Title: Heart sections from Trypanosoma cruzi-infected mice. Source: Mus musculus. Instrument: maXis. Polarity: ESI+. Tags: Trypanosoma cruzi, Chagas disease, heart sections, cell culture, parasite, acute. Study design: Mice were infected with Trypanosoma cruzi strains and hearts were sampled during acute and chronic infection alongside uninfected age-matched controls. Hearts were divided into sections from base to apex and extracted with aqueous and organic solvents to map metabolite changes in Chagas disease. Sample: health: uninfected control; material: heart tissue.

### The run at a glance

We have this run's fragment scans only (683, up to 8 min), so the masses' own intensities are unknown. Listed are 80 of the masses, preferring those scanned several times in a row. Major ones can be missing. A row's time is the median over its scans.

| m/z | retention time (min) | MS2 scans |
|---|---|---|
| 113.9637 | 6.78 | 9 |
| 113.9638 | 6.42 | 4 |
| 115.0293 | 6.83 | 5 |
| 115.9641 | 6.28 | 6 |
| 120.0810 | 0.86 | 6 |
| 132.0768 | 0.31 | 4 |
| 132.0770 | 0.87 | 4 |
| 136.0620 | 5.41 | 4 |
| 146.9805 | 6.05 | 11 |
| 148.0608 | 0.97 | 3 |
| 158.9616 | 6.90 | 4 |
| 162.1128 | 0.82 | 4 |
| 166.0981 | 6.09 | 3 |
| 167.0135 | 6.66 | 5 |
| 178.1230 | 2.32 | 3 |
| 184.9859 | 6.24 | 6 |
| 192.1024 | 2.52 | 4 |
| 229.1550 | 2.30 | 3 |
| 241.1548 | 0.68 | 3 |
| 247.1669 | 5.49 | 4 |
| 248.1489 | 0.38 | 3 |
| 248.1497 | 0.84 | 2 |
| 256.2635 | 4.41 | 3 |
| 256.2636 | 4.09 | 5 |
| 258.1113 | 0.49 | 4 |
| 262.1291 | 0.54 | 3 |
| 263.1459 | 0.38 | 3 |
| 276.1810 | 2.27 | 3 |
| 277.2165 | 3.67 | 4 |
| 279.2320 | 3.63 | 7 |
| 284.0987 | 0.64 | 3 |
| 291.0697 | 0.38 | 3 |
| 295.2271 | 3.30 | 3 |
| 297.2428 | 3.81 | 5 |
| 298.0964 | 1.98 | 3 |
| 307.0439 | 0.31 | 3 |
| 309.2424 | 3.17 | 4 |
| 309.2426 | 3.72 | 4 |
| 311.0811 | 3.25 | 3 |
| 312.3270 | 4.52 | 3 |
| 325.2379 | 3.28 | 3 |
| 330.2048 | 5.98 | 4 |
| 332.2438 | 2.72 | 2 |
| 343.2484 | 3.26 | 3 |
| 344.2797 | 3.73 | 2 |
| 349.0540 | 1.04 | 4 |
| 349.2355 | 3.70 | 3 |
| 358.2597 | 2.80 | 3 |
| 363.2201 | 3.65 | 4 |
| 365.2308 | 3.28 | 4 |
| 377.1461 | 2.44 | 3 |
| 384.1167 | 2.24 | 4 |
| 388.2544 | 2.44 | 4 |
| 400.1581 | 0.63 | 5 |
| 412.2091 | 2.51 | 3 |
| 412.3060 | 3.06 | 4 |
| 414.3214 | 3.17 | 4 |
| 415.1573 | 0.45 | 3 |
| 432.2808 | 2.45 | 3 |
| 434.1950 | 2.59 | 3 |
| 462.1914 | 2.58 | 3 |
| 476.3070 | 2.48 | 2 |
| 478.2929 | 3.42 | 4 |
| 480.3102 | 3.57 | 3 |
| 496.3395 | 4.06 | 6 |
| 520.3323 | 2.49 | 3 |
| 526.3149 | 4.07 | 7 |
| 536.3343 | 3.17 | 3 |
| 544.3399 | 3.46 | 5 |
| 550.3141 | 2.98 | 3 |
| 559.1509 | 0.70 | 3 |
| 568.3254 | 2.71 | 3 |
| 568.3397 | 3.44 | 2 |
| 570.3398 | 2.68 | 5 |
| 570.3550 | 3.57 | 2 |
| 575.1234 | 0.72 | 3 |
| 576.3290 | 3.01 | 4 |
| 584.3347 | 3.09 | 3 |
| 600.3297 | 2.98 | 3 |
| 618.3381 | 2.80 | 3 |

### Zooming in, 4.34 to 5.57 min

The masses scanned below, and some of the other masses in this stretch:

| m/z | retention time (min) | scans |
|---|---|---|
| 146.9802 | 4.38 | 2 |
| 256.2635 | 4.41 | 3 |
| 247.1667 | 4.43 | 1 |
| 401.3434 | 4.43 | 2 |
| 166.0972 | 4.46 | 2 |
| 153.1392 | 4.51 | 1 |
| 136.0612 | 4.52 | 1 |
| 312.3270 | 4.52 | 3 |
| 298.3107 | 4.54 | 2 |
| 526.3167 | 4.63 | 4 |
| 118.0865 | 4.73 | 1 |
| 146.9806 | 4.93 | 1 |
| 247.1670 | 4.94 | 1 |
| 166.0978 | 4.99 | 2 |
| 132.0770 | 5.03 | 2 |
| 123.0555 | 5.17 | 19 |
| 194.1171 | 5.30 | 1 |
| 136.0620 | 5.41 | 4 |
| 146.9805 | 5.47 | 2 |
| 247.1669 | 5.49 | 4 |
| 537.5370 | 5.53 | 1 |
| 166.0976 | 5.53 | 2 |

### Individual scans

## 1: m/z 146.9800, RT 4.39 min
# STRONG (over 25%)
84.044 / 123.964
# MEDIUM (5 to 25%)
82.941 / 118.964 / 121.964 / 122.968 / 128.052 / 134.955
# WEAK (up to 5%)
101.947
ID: Likely inorganic or metal-containing ion.

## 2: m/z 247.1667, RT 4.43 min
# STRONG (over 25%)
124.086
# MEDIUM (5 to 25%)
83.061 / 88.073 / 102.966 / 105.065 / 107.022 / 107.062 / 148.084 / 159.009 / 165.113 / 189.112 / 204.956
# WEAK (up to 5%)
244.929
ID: Ion formula probably C12H19N6+.
Peak assignments:
83.061 = C4H7N2+
107.062 = C6H7N2+
124.086 = C6H10N3+
165.113 = C8H13N4+ loss of C4H6N2
189.112 = C10H13N4+ loss of C2H6N2

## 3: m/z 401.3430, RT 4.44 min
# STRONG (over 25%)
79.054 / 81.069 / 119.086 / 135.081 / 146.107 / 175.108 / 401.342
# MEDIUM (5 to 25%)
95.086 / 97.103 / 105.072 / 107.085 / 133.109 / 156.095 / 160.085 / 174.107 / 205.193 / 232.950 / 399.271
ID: Ion formula probably C27H45O2+. Much of the strong signal is not assigned to this ion.

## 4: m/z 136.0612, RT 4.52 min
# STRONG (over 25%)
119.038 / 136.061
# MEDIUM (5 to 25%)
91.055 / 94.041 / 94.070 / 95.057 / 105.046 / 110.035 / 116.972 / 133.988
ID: Ion formula probably C5H6N5+.

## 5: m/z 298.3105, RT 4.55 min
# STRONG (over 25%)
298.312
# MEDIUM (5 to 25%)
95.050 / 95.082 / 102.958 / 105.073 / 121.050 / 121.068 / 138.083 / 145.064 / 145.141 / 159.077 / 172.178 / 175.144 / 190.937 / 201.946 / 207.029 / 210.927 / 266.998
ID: Ion formula probably C19H40NO+.

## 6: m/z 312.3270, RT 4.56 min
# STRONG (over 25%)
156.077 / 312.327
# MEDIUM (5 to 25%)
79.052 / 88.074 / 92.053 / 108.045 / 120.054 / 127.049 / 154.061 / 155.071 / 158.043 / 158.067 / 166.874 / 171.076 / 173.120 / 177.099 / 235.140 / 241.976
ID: Ion formula probably C20H42NO+. A better scan would help confirm this.

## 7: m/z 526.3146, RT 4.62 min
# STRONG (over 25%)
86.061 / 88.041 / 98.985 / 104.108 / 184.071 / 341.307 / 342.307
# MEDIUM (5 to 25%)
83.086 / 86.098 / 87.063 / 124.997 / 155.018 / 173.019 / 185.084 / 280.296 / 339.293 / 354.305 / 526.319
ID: Tentatively the lipid LPS 18:0 (C24H48NO9P, [M+H]+).
Peak assignments:
83.086 = C6H11+
86.061 = C4H8NO+
86.098 = C5H12N+
88.041 = C3H6NO2+
98.985 = H4O4P+
104.108 = C5H14NO+
339.293 = C21H39O3+
341.307 = C21H41O3+
526.319 = C24H49NO9P+ precursor

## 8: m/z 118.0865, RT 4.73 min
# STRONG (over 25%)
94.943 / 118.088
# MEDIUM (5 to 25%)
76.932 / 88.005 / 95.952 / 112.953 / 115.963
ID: Ion formula probably C5H12NO2+. A better scan would help confirm this. Much of the strong signal is not assigned to this ion.

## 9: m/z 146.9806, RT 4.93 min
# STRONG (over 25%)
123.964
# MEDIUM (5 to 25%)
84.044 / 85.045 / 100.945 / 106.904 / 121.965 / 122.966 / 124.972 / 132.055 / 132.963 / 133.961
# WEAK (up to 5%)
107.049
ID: Likely inorganic or metal-containing ion.

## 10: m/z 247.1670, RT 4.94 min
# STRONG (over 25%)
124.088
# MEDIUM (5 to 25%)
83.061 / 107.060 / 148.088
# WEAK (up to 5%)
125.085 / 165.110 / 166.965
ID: Ion formula probably C12H19N6+.
Peak assignments:
83.061 = C4H7N2+
107.060 = C6H7N2+
124.088 = C6H10N3+
148.088 = C8H10N3+ loss of C4H9N3

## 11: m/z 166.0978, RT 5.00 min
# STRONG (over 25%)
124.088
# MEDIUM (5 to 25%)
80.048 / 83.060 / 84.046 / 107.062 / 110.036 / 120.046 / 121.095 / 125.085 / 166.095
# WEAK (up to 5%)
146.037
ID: C8H12N3O+; most likely C8H11N3O as [M+H]+. No structure assigned. A better scan would help confirm this.
Peak assignments:
80.048 = C5H6N+ loss of C3H6N2O
83.060 = C4H7N2+ loss of C4H5NO
110.036 = C4H4N3O+ loss of C4H8
120.046 = C7H6NO+ loss of CH6N2
124.088 = C6H10N3+ loss of C2H2O

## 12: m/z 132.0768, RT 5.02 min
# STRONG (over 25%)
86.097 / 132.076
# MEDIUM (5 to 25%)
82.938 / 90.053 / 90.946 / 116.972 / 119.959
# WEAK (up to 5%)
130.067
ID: The ion is C4H10N3O2+. A better scan would help confirm this. Much of the strong signal is not assigned to this ion.

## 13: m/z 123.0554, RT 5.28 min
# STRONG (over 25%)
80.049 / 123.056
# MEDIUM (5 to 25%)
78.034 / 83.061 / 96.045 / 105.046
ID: Likely Nicotinamide, NC(=O)c1cccnc1 (C6H6N2O, [M+H]+). Likely class: Pyridines and derivatives.
Peak assignments:
78.034 = C5H4N+ loss of CH3NO
80.049 = C5H6N+ loss of HNCO
96.045 = C5H6NO+ loss of HCN
105.046 = C6H5N2+ loss of H2O
123.056 = C6H7N2O+ precursor
Structure candidates for C6H6N2O [M+H]+, most likely first:
Nicotinamide, NC(=O)c1cccnc1 (0.89)
not listed (0.11)

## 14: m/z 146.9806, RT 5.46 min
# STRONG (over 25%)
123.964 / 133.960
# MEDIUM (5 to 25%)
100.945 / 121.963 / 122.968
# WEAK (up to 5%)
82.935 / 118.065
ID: Likely inorganic or metal-containing ion.

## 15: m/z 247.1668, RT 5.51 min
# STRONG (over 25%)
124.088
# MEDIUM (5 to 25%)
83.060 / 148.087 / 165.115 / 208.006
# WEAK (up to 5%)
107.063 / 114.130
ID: The ion is C12H19N6+. A better scan would help confirm this.
Peak assignments:
83.060 = C4H7N2+
124.088 = C6H10N3+
148.087 = C8H10N3+ loss of C4H9N3
165.115 = C8H13N4+ loss of C4H6N2

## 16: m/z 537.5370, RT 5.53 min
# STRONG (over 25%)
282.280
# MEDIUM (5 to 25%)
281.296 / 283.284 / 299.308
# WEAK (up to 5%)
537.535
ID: [M+H]+ of C34H68N2O2; a weak lead is N-[2-(hexadecanoylamino)ethyl]hexadecanamide, CCCCCCCCCCCCCCCC(=O)NCCNC(=O)CCCCCCCCCCCCCCC or something close to it. Likely class: Fatty Acyls.
Peak assignments:
281.296 = C18H37N2+
282.280 = C18H36NO+
299.308 = C18H39N2O+
537.535 = C34H69N2O2+ precursor

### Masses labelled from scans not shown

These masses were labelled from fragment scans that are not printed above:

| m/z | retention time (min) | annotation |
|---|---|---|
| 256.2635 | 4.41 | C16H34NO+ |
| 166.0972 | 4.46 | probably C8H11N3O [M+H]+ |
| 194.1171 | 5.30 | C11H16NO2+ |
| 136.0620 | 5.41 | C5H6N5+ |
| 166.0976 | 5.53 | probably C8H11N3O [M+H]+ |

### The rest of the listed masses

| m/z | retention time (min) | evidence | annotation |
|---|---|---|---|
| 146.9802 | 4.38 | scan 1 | probably an inorganic or metal-containing ion |
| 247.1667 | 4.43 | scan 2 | tentatively C12H19N6+ |
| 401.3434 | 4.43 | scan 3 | tentatively C27H45O2+ (the spectrum may be mixed) |
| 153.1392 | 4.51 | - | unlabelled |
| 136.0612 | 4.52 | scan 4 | tentatively C5H6N5+ |
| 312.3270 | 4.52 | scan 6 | tentatively C20H42NO+ |
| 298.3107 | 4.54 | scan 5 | tentatively C19H40NO+ |
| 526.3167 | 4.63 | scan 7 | tentatively LPS 18:0, C24H48NO9P [M+H]+ |
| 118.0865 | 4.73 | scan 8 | tentatively C5H12NO2+ (the spectrum may be mixed) |
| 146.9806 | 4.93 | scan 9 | probably an inorganic or metal-containing ion |
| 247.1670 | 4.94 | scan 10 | tentatively C12H19N6+ |
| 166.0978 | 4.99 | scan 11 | probably C8H11N3O [M+H]+ |
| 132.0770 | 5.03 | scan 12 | probably C4H10N3O2+ (the spectrum may be mixed) |
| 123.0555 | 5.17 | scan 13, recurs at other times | likely Nicotinamide, C6H6N2O [M+H]+ (perhaps background, or a peak's tail) |
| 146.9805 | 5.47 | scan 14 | probably an inorganic or metal-containing ion |
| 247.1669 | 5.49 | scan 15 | probably C12H19N6+ |
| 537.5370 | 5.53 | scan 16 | tentatively N-[2-(hexadecanoylamino)ethyl]hexadecanamide or an isomer, C34H68N2O2 [M+H]+, usually a lab contaminant |